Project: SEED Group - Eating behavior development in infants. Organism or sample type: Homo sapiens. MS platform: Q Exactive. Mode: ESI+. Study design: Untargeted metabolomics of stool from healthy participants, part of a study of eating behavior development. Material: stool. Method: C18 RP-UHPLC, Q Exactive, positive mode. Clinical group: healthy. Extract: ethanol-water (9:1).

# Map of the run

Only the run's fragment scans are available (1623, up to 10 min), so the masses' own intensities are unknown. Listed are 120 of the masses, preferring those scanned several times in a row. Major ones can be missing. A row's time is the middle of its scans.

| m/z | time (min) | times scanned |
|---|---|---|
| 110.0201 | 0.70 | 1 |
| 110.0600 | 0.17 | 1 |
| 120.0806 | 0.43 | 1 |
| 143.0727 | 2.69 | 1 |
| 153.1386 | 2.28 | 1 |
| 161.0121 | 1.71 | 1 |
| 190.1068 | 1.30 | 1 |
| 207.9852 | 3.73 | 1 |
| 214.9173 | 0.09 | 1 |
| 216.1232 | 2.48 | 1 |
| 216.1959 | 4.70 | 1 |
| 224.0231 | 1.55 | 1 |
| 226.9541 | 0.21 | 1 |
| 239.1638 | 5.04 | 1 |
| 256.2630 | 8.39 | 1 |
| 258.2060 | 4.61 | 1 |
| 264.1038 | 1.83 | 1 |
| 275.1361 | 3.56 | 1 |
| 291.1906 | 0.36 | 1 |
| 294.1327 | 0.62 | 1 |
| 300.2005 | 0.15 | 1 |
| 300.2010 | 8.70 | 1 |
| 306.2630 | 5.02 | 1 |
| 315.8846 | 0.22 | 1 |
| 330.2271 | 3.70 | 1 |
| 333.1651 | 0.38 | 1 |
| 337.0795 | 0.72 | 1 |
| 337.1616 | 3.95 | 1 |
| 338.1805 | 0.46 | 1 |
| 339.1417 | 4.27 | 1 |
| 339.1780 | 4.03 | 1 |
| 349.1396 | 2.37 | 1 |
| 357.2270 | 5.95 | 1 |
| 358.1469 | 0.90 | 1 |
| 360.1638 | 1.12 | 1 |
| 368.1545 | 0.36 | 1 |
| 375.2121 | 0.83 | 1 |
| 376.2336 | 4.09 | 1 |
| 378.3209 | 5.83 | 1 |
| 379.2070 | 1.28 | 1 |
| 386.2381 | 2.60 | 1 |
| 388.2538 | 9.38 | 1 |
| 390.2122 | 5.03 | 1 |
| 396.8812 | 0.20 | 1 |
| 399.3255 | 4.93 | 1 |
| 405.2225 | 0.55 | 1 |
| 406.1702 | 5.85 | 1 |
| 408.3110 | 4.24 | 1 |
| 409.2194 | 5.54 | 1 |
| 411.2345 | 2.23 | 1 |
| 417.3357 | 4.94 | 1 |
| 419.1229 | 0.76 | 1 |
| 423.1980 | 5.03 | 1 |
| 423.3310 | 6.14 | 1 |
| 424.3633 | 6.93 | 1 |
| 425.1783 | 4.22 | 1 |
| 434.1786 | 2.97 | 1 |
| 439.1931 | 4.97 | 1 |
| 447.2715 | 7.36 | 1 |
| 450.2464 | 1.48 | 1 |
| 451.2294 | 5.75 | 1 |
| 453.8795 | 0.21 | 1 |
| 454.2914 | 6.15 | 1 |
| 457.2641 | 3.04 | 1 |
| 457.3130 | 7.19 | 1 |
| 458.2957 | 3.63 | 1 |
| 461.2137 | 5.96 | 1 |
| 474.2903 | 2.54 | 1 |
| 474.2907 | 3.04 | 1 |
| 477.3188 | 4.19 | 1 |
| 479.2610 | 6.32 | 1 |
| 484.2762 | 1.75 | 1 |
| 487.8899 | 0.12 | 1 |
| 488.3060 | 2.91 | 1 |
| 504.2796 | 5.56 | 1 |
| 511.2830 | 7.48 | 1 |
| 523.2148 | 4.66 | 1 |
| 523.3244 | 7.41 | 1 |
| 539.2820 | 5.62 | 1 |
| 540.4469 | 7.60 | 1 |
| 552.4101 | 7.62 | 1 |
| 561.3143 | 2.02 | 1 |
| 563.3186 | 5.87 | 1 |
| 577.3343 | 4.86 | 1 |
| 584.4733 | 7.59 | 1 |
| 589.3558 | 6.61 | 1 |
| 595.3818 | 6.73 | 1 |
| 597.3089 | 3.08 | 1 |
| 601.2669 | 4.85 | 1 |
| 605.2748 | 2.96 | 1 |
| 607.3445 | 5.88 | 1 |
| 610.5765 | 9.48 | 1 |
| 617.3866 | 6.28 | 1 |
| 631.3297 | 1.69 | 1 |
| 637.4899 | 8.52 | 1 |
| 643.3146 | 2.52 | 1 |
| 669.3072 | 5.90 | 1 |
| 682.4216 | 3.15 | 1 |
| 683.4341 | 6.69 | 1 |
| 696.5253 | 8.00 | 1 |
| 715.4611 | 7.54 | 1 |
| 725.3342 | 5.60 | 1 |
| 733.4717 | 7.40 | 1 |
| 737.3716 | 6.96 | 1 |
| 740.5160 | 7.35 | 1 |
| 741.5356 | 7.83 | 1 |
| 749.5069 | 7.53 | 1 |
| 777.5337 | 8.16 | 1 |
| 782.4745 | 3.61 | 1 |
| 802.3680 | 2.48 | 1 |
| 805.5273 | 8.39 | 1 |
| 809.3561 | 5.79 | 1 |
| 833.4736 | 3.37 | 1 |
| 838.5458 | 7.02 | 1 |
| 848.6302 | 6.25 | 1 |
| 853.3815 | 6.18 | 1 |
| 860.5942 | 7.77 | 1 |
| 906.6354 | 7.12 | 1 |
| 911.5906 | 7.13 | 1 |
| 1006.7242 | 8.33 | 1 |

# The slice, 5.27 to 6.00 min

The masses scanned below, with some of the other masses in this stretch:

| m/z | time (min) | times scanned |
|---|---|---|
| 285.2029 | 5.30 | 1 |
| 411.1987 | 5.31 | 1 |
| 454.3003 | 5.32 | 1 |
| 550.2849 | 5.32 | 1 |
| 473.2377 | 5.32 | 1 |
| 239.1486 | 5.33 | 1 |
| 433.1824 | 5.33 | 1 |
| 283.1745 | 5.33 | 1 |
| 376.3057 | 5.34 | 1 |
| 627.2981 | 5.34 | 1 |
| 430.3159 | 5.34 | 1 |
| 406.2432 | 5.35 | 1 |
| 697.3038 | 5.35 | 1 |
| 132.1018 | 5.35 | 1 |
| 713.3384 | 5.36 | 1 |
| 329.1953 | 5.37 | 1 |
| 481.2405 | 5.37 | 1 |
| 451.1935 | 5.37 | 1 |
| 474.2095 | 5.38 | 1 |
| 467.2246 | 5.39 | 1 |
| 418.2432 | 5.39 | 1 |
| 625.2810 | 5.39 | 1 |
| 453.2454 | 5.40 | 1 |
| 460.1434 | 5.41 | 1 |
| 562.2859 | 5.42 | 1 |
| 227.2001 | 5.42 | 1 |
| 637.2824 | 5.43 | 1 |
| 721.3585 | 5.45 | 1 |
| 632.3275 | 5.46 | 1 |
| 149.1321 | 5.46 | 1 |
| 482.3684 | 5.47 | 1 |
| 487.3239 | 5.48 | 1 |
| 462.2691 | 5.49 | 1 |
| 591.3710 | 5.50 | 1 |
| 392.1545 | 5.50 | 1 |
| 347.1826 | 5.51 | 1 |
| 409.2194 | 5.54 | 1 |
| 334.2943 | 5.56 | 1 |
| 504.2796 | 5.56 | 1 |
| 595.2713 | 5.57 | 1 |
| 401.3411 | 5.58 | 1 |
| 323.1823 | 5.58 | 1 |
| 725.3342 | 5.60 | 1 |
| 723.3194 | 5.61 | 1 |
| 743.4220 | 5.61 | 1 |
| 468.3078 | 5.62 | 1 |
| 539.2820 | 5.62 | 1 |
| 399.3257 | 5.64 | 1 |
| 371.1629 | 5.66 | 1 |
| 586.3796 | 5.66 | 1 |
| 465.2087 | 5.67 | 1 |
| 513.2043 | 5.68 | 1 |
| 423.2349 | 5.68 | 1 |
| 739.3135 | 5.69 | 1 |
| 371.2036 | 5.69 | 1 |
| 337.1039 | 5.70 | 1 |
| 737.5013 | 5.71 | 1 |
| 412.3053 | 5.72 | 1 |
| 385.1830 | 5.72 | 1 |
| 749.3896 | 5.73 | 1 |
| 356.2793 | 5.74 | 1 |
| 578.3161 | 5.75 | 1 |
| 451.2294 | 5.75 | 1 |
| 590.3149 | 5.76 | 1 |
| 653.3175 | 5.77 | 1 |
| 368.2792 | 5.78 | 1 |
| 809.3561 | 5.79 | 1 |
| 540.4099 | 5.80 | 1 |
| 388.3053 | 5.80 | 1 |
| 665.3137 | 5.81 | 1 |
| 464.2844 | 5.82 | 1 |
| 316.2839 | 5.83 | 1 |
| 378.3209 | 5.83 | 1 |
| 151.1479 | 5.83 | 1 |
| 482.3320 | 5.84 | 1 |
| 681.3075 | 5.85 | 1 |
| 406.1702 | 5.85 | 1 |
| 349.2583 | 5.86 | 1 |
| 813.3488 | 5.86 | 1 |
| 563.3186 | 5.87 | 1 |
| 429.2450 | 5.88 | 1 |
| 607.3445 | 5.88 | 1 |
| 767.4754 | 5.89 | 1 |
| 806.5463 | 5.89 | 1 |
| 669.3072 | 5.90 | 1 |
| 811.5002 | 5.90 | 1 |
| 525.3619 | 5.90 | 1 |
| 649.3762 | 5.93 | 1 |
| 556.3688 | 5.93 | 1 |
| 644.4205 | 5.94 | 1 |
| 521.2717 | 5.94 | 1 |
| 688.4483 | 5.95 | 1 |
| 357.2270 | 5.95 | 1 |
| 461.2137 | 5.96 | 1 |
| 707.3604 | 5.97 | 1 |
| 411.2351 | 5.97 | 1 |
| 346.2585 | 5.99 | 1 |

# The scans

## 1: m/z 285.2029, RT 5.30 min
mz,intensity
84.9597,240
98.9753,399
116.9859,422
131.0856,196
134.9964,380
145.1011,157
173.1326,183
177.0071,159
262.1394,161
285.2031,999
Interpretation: No confident formula. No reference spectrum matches.

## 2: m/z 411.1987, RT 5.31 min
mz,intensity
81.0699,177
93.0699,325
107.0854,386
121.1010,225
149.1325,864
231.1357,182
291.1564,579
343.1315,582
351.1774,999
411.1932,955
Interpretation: Losses from the precursor: C2H4O2 to 351.1774, C6H12O6 to 231.1357. Fragments with one fitting formula: 149.1325 C11H17+, 121.1010 C9H13+, 107.0854 C8H11+, 93.0699 C7H9+, 81.0699 C6H9+. No confident formula. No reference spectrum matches.

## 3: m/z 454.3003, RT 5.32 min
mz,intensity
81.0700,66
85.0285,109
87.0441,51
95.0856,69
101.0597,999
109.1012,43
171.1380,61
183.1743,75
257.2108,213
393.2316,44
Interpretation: Fragments with one fitting formula: 171.1380 C10H19O2+, 101.0597 C5H9O2+, 95.0856 C7H11+, 85.0285 C4H5O2+, 81.0700 C6H9+. Formula candidates: C21H44NO9+ 0.76. The first would be C21H40O9 as [M+NH4]+. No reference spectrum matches.

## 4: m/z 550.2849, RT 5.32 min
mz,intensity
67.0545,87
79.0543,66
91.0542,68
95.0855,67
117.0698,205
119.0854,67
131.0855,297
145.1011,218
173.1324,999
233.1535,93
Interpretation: Ion C25H44NO12+, likely [M+NH4]+ of C25H40O12; structure open. Estimated probability 0.79.

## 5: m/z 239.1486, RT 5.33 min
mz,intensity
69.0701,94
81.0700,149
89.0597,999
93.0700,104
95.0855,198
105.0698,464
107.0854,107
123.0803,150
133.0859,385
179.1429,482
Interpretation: Peaks explained: 105.0698 C8H9+, 95.0855 C7H11+, 89.0597 C4H9O2+. [M+H]+ of C10H22O6, probably pentaethylene glycol, OCCOCCOCCOCCOCCO. Estimated probability 0.71.
Candidates for C10H22O6 [M+H]+, with the chance of each: 0.71 pentaethylene glycol, OCCOCCOCCOCCOCCO | 0.29 other

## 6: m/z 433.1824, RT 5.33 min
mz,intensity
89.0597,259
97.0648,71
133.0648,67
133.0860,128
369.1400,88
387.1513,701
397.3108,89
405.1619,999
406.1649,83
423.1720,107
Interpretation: Fragments with one fitting formula: 97.0648 C6H9O+, 89.0597 C4H9O2+. Possible markers: 89.0597 (polyethylene glycol unit). No confident formula. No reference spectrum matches.

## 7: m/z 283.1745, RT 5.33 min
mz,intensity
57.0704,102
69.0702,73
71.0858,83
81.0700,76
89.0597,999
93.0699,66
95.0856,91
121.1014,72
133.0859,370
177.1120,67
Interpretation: Peaks explained: 95.0856 C7H11+, 89.0597 C4H9O2+, 81.0700 C6H9+, 71.0858 C5H11+, 69.0702 C5H9+, 57.0704 C4H9+. [M+H]+ of C12H26O7, probably Hexaethylene glycol, OCCOCCOCCOCCOCCOCCO. Estimated probability 0.79.
Candidates for C12H26O7 [M+H]+, with the chance of each: 0.79 Hexaethylene glycol, OCCOCCOCCOCCOCCOCCO | 0.21 other

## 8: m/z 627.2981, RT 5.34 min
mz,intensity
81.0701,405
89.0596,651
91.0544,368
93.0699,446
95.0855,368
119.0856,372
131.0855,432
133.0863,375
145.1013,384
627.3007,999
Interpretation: Ion C29H48NaO13+, likely [M+Na]+ of C29H48O13; structure open. Another ion of the same compound would help confirm this. Estimated probability 0.70.

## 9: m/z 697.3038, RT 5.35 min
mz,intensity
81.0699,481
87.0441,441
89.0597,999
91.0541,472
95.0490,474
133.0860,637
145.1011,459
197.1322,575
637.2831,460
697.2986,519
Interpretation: Losses from the precursor: C2H4O2 to 637.2831. Fragments with one fitting formula: 145.1011 C11H13+, 95.0490 C6H7O+, 91.0541 C7H7+, 89.0597 C4H9O2+, 81.0699 C6H9+. Possible markers: 91.0541 (benzyl or tropylium), 89.0597 (polyethylene glycol unit). Formula candidates: C27H54O18P+ 0.25; C32H50NaO15+ 0.13; C29H49N2O17+ 0.10. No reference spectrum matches.

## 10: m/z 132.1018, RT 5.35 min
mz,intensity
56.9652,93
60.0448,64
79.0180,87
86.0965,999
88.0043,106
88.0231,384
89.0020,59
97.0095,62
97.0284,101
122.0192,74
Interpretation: Losses from the precursor: CH2O2 to 86.0965. [M+H]+ of C6H13NO2; a weak lead is Leucine, CC(C)CC(N)C(=O)O or something close to it. Estimated probability 0.50. Likely class: Carboxylic acids and derivatives.

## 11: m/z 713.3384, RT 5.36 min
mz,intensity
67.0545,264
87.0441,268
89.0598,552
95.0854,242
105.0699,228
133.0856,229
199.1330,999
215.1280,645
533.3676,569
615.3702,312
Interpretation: Fragments with one fitting formula: 105.0699 C8H9+, 95.0854 C7H11+, 89.0598 C4H9O2+, 87.0441 C4H7O2+, 67.0545 C5H7+. Possible markers: 89.0598 (polyethylene glycol unit). Formula candidates: C36H57O10S2+ 0.11. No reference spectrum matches.

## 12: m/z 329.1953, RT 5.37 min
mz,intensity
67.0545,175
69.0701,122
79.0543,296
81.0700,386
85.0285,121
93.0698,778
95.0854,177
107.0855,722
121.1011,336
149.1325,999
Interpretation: Losses from the precursor: C6H12O6 to 149.1325. Ion C17H29O6+, likely [M+H]+ of C17H28O6; structure open. Estimated probability 0.85. Likely class: Carboxylic acids and derivatives.

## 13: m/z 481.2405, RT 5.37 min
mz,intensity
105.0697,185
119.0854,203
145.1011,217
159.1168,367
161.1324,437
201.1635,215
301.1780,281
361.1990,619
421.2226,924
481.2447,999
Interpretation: Losses from the precursor: C6H12O6 to 301.1780. Fragments with one fitting formula: 161.1324 C12H17+, 159.1168 C12H15+, 145.1011 C11H13+, 119.0854 C9H11+, 105.0697 C8H9+. Formula candidates: C23H38NaO9+ 0.27. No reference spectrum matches.

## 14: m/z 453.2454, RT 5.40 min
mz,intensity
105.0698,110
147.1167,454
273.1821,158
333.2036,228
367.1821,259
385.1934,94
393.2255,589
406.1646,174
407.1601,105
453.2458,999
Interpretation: Losses from the precursor: C2H4O2 to 393.2255, C6H12O6 to 273.1821. Tentative composition C22H38NaO8+. Another ion of the same compound would help confirm this. Estimated probability 0.77.

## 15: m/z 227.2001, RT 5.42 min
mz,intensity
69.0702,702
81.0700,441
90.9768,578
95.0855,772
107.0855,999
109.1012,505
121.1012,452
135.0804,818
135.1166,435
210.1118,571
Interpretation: Fragments with one fitting formula: 109.1012 C8H13+, 95.0855 C7H11+, 81.0700 C6H9+, 69.0702 C5H9+. No confident formula. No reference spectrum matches.

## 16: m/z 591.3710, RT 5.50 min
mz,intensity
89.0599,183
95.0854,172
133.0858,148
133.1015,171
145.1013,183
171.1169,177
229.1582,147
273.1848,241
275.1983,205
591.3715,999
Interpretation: Fragments with one fitting formula: 171.1169 C13H15+, 145.1013 C11H13+, 95.0854 C7H11+, 89.0599 C4H9O2+. Possible markers: 89.0599 (polyethylene glycol unit). No confident formula. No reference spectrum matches.

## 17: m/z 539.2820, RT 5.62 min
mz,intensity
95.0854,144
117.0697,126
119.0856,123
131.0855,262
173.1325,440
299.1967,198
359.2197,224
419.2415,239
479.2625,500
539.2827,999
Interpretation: Losses from the precursor: C2H4O2 to 479.2625, C6H12O6 to 359.2197. Ion C26H44NaO10+, likely [M+Na]+ of C26H44O10; structure open. Estimated probability 0.77.

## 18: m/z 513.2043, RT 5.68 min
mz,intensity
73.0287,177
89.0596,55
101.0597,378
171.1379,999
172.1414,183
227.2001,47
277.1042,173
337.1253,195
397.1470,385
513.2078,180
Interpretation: Fragments with one fitting formula: 171.1379 C10H19O2+, 101.0597 C5H9O2+, 89.0596 C4H9O2+, 73.0287 C3H5O2+. Formula candidates: C27H33N2O6S+ 0.19. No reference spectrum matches.

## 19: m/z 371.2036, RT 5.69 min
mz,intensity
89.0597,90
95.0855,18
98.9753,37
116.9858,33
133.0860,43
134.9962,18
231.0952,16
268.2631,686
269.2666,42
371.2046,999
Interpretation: Tentative composition C17H32NaO7+. Another ion of the same compound would help confirm this.

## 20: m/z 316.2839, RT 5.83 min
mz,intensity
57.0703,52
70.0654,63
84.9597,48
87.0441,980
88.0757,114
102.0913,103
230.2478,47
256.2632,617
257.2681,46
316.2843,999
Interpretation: Losses from the precursor: C2H4O2 to 256.2632. [M+H]+ of C18H37NO3; a weak lead is 2-[dodecyl(2-hydroxyethyl)amino]ethyl acetate, CCCCCCCCCCCCN(CCO)CCOC(C)=O or something close to it. Estimated probability 0.58.

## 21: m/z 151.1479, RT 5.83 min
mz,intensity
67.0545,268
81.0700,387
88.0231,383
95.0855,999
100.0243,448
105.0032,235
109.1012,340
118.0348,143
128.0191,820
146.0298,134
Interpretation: Losses from the precursor: C3H6 to 109.1012, C4H8 to 95.0855. The ion is C11H19+. Some main peaks are unassigned, so the spectrum may be mixed.

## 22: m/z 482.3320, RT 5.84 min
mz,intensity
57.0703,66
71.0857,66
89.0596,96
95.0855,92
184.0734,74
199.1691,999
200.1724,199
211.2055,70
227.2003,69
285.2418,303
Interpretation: Fragments: 285.2418 C17H33O3+, 199.1691 C12H23O2+. A weak lead: MGMG 14:0, C23H44O9, [M+NH4]+. Estimated probability 0.50.

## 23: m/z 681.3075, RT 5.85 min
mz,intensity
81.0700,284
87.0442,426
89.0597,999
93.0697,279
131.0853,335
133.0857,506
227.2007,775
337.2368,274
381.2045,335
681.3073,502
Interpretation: Fragments with one fitting formula: 131.0853 C10H11+, 93.0697 C7H9+, 89.0597 C4H9O2+, 87.0442 C4H7O2+, 81.0700 C6H9+. Possible markers: 89.0597 (polyethylene glycol unit). Formula candidates: C32H50NaO14+ 0.23. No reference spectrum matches.

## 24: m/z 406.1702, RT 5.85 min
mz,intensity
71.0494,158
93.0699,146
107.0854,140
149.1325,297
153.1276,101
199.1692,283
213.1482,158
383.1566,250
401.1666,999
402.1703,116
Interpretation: Fragments with one fitting formula: 153.1276 C10H17O+, 149.1325 C11H17+, 107.0854 C8H11+, 93.0699 C7H9+, 71.0494 C4H7O+. No confident formula. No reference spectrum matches.

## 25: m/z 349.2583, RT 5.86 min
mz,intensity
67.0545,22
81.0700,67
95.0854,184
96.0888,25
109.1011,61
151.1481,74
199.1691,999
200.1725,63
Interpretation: Fragments: 199.1691 C12H23O2+, 151.1481 C11H19+, 95.0854 C7H11+, 81.0700 C6H9+. [M+H]+ of C18H36O6, probably 2-[2-[2-(2-hydroxyethoxy)ethoxy]ethoxy]ethyl decanoate, CCCCCCCCCC(=O)OCCOCCOCCOCCO. Estimated probability 0.71. Likely class: Fatty Acyls.
Candidates for C18H36O6 [M+H]+, with the chance of each: 0.71 2-[2-[2-(2-hydroxyethoxy)ethoxy]ethoxy]ethyl decanoate, CCCCCCCCCC(=O)OCCOCCOCCOCCO | 0.29 other

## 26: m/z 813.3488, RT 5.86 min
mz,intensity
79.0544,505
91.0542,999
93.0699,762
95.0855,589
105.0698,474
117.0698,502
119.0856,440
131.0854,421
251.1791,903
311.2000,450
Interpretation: Fragments with one fitting formula: 117.0698 C9H9+, 95.0855 C7H11+, 93.0699 C7H9+, 91.0542 C7H7+, 79.0544 C6H7+. Possible markers: 91.0542 (benzyl or tropylium). No confident formula. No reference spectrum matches.

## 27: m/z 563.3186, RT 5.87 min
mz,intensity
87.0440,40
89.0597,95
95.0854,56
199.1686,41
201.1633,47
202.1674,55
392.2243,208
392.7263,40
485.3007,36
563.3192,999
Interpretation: Ion C26H52KO10+, likely [M+K]+ of C26H52O10; structure open. Another ion of the same compound would help confirm this. Estimated probability 0.73.

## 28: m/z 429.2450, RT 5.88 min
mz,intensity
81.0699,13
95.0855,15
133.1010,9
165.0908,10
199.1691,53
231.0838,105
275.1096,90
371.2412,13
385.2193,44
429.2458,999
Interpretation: [M+Na]+ of C20H38O8; best candidate, uncertain: CCCCCCCCCC(=O)OCCOCCOCCOCCOCC(=O)O. Estimated probability 0.69.
Candidates for C20H38O8 [M+Na]+, with the chance of each: 0.69 CCCCCCCCCC(=O)OCCOCCOCCOCCOCC(=O)O | 0.31 other

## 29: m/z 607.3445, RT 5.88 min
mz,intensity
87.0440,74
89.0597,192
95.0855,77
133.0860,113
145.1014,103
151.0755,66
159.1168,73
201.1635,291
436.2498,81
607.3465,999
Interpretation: Fragments with one fitting formula: 159.1168 C12H15+, 145.1014 C11H13+, 95.0855 C7H11+, 89.0597 C4H9O2+, 87.0440 C4H7O2+. Possible markers: 89.0597 (polyethylene glycol unit). Formula candidates: C31H52NaO10+ 0.15. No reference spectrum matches.

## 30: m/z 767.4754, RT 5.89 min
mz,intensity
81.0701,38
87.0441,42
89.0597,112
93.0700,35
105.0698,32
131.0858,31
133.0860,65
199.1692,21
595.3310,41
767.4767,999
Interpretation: Ion C36H72NaO15+, likely [M+Na]+ of C36H72O15; structure open. A better scan would help confirm this. Estimated probability 0.75.
Candidates for C36H72O15 [M+Na]+, with the chance of each: 0.38 CCCCCCCCCC(=O)OCCOCCOCCOCCOCCOCCOCCOCCOCCOCCOCCOCCOCCO | 0.62 other

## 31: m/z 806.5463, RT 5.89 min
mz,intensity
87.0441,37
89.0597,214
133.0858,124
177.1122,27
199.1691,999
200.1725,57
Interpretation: Assigned ions: 199.1691 C12H23O2+, 89.0597 C4H9O2+. [M+NH4]+ of C38H76O16, probably CCCCCCCCCC(=O)OCCOCCOCCOCCOCCOCCOCCOCCOCCOCCOCCOCCOCCOCCO. Estimated probability 0.73. Likely class: Fatty Acyls.
Candidates for C38H76O16 [M+NH4]+, with the chance of each: 0.73 CCCCCCCCCC(=O)OCCOCCOCCOCCOCCOCCOCCOCCOCCOCCOCCOCCOCCOCCO | 0.27 other

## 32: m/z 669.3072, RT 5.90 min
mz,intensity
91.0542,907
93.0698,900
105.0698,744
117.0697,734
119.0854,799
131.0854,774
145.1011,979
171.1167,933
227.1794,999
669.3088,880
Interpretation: Formula candidates: C28H49N2O16+ 0.53; C40H45O9+ 0.08. Assuming C28H49N2O16+: fragments: 227.1794 C17H23+, 171.1167 C13H15+, 145.1011 C11H13+, 91.0542 C7H7+. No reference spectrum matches.

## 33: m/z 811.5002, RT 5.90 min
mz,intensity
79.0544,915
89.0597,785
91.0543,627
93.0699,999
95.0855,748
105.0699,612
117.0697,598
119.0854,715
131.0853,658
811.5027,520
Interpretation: Comes out with scan 31, and together they fit one molecule, C38H76O16, as [M+NH4]+ there and [M+Na]+ here. [M+Na]+ of C38H76O16; best candidate, uncertain: CCCCCCCCCC(=O)OCCOCCOCCOCCOCCOCCOCCOCCOCCOCCOCCOCCOCCOCCO. Estimated probability 0.66. Likely class: Fatty Acyls. Another ion of the same compound would help confirm this.

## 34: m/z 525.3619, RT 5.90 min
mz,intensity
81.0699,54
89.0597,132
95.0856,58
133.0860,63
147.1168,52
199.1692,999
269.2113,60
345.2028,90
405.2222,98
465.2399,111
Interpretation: Comes out with scan 27, and together they fit one molecule, C26H52O10, as [M+K]+ there and [M+H]+ here. [M+H]+ of C26H52O10; a weak lead is CCCCCCCCCC(=O)OCCOCCOCCOCCOCCOCCOCCOCCO or something close to it. Estimated probability 0.50.
Candidates for C26H52O10 [M+H]+, with the chance of each: 0.40 CCCCCCCCCC(=O)OCCOCCOCCOCCOCCOCCOCCOCCO | 0.60 other

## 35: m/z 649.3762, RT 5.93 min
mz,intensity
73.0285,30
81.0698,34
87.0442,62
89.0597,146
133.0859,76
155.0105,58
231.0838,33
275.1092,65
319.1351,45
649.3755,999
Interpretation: [M+Na]+ of C30H58O13; best candidate, uncertain: CCCCCCCCCC(=O)OCCOCCOCCOCCOCCOCCOCCOCCOCCOCC(=O)O. Estimated probability 0.65.
Candidates for C30H58O13 [M+Na]+, with the chance of each: 0.65 CCCCCCCCCC(=O)OCCOCCOCCOCCOCCOCCOCCOCCOCCOCC(=O)O | 0.35 other

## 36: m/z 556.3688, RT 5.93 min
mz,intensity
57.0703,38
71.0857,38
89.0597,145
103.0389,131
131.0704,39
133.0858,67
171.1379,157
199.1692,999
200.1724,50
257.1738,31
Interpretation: Peaks explained: 199.1692 C12H23O2+, 171.1379 C10H19O2+. [M+NH4]+ of C26H50O11; best candidate, uncertain: CCCCCCCCCC(=O)OCCOCCOCCOCCOCCOCCOCCOCC(=O)O. Estimated probability 0.63. Likely class: Carboxylic acids and derivatives.
Candidates for C26H50O11 [M+NH4]+, with the chance of each: 0.63 CCCCCCCCCC(=O)OCCOCCOCCOCCOCCOCCOCCOCC(=O)O | 0.37 other

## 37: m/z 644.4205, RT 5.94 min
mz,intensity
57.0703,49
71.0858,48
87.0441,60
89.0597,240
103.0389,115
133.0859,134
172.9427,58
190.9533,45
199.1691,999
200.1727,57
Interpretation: Elutes with scan 35, and the two masses fit one molecule, C30H58O13, as [M+Na]+ there and [M+NH4]+ here. [M+NH4]+ of C30H58O13, probably CCCCCCCCCC(=O)OCCOCCOCCOCCOCCOCCOCCOCCOCCOCC(=O)O. Estimated probability 0.77. Likely class: Carboxylic acids and derivatives.
Candidates for C30H58O13 [M+NH4]+, with the chance of each: 0.77 CCCCCCCCCC(=O)OCCOCCOCCOCCOCCOCCOCCOCCOCCOCC(=O)O | 0.23 other

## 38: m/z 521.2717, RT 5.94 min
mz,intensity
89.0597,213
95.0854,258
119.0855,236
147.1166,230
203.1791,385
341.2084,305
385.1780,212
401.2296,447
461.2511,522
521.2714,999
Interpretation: Losses from the precursor: C2H4O2 to 461.2511, C6H12O6 to 341.2084. Tentative composition C26H42NaO9+. Estimated probability 0.63.

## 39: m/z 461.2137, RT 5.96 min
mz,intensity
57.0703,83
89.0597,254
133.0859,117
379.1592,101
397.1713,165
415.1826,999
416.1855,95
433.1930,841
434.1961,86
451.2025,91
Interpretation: Fragments with one fitting formula: 89.0597 C4H9O2+, 57.0703 C4H9+. Possible markers: 89.0597 (polyethylene glycol unit). No confident formula. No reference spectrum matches.

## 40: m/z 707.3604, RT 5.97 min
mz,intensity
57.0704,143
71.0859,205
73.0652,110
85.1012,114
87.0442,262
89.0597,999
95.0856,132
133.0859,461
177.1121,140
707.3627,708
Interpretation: Fragments with one fitting formula: 95.0856 C7H11+, 89.0597 C4H9O2+, 87.0442 C4H7O2+, 71.0859 C5H11+, 57.0704 C4H9+. Possible markers: 89.0597 (polyethylene glycol unit). Formula candidates: C32H55N2O15+ 0.12. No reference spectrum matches.

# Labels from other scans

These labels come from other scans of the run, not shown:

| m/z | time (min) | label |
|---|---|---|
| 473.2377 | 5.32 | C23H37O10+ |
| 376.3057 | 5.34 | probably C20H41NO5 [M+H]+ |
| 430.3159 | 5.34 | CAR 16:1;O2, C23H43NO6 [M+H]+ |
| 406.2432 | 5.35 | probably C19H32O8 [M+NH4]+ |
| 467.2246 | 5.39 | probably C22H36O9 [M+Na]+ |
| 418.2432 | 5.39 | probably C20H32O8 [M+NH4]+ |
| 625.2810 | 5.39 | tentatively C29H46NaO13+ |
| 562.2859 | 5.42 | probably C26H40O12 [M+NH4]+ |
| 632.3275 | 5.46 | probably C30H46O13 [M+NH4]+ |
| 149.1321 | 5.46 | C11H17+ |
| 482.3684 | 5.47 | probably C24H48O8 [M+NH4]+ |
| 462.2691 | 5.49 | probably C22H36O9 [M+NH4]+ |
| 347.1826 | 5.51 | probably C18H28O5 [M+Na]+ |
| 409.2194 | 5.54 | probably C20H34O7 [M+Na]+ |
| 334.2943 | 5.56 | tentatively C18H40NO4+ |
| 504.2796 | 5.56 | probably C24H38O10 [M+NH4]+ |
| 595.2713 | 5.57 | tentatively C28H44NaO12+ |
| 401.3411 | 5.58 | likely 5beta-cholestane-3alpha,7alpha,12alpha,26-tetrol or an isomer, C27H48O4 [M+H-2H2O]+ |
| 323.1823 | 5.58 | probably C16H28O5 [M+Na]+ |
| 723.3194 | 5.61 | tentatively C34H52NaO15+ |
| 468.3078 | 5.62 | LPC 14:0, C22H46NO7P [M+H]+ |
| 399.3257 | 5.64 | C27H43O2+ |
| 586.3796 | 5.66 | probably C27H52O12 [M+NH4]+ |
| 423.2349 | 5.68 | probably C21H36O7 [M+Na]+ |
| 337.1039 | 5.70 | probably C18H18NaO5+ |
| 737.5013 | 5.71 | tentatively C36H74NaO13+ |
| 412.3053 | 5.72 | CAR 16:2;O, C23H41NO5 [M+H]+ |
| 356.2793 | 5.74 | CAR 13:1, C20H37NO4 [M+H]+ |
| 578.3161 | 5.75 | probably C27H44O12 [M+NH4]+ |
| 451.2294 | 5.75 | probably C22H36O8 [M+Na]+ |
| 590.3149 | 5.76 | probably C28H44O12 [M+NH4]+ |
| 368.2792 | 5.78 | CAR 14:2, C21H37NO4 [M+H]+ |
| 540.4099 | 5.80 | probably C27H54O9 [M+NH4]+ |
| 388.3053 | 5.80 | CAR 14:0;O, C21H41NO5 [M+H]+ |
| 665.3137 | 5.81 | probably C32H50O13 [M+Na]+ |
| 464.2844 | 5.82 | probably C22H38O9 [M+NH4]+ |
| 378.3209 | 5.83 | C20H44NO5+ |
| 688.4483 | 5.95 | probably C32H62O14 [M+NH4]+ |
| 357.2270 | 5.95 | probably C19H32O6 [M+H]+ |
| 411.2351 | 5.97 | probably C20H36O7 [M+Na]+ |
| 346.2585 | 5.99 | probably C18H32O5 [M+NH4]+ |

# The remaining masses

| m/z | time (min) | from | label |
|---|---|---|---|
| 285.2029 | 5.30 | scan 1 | unknown |
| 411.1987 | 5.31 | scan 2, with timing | probably [M+Na]+ of the molecule that gives 406.2432 (C19H32O8) |
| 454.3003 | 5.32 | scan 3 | unknown |
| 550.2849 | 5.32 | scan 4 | probably C25H40O12 [M+NH4]+ |
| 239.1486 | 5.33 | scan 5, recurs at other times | likely pentaethylene glycol, C10H22O6 [M+H]+, usually a lab contaminant (perhaps background, or a peak's tail) |
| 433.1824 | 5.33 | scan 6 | unknown |
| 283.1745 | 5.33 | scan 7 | likely Hexaethylene glycol, C12H26O7 [M+H]+, usually a lab contaminant |
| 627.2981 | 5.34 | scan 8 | probably C29H48O13 [M+Na]+ |
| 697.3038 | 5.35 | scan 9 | unknown |
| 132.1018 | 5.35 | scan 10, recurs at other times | tentatively Leucine or an isomer, C6H13NO2 [M+H]+ (perhaps background, or a peak's tail) |
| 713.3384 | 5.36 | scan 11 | unknown |
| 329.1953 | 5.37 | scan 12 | probably C17H28O6 [M+H]+ |
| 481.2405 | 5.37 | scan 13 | unknown |
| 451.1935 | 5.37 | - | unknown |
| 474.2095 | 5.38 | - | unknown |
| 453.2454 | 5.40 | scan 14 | tentatively C22H38NaO8+ |
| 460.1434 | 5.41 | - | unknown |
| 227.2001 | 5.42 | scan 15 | unknown |
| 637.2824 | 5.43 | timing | probably [M+Na]+ of the molecule that gives 632.3275 (C30H46O13) |
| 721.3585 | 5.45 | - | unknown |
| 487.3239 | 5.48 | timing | probably [M+Na]+ of the molecule that gives 482.3684 (C24H48O8) |
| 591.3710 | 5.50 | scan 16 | unknown |
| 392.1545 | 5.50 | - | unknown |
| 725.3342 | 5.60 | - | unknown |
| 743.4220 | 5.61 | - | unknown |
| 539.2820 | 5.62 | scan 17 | probably C26H44O10 [M+Na]+ |
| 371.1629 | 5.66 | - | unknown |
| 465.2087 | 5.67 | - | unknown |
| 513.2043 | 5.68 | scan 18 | unknown |
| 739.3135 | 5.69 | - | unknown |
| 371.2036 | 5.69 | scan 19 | tentatively C17H32NaO7+ |
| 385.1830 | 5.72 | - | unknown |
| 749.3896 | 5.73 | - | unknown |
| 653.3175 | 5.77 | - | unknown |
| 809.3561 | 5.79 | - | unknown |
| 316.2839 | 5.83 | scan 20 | tentatively 2-[dodecyl(2-hydroxyethyl)amino]ethyl acetate or an isomer, C18H37NO3 [M+H]+, usually a lab contaminant |
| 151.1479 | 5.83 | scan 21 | probably C11H19+ (the spectrum may be mixed) |
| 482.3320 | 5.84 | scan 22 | tentatively MGMG 14:0, C23H44O9 [M+NH4]+ |
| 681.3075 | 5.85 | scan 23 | unknown |
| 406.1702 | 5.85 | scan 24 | unknown |
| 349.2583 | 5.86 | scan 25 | likely 2-[2-[2-(2-hydroxyethoxy)ethoxy]ethoxy]ethyl decanoate, C18H36O6 [M+H]+, usually a lab contaminant |
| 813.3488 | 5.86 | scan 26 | unknown |
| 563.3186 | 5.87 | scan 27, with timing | probably [M+K]+ of the molecule that gives 525.3619 (tentatively CCCCCCCCCC(=O)OCCOCCOCCOCCOCCOCCOCCOCCO or an isomer), usually a lab contaminant |
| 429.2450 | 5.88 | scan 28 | tentatively CCCCCCCCCC(=O)OCCOCCOCCOCCOCC(=O)O, C20H38O8 [M+Na]+, usually a lab contaminant |
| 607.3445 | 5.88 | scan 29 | unknown |
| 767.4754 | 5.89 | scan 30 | probably C36H72O15 [M+Na]+ |
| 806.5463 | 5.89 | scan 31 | likely CCCCCCCCCC(=O)OCCOCCOCCOCCOCCOCCOCCOCCOCCOCCOCCOCCOCCOCCO, C38H76O16 [M+NH4]+, usually a lab contaminant |
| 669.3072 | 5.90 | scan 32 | unknown |
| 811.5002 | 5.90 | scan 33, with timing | probably [M+Na]+ of the molecule that gives 806.5463 (C38H76O16), usually a lab contaminant |
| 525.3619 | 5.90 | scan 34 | tentatively CCCCCCCCCC(=O)OCCOCCOCCOCCOCCOCCOCCOCCO or an isomer, C26H52O10 [M+H]+, usually a lab contaminant |
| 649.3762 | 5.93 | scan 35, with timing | probably [M+Na]+ of the molecule that gives 644.4205 (C30H58O13), usually a lab contaminant |
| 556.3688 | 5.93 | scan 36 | tentatively CCCCCCCCCC(=O)OCCOCCOCCOCCOCCOCCOCCOCC(=O)O, C26H50O11 [M+NH4]+, usually a lab contaminant |
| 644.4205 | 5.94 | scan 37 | likely CCCCCCCCCC(=O)OCCOCCOCCOCCOCCOCCOCCOCCOCCOCC(=O)O, C30H58O13 [M+NH4]+, usually a lab contaminant |
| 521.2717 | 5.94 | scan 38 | tentatively C26H42NaO9+ |
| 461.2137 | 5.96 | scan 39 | unknown |
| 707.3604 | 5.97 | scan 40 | unknown |

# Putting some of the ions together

- At 5.35 min, 2 masses probably come from one molecule, C19H32O8: 406.2432 [M+NH4]+ and 411.1987 [M+Na]+.
- At 5.46 min, 2 masses probably come from one molecule, C30H46O13: 632.3275 [M+NH4]+ and 637.2824 [M+Na]+.
- At 5.47 min, 2 masses probably come from one molecule, C24H48O8: 482.3684 [M+NH4]+ and 487.3239 [M+Na]+.
- At 5.89 min, 2 masses probably come from one molecule, likely CCCCCCCCCC(=O)OCCOCCOCCOCCOCCOCCOCCOCCOCCOCCOCCOCCOCCOCCO (C38H76O16), usually a lab contaminant: 806.5463 [M+NH4]+ and 811.5002 [M+Na]+.
- At 5.90 min, 2 masses probably come from one molecule, tentatively CCCCCCCCCC(=O)OCCOCCOCCOCCOCCOCCOCCOCCO or an isomer (C26H52O10), usually a lab contaminant: 525.3619 [M+H]+ and 563.3186 [M+K]+.
- At 5.94 min, 2 masses probably come from one molecule, likely CCCCCCCCCC(=O)OCCOCCOCCOCCOCCOCCOCCOCCOCCOCC(=O)O (C30H58O13), usually a lab contaminant: 644.4205 [M+NH4]+ and 649.3762 [M+Na]+.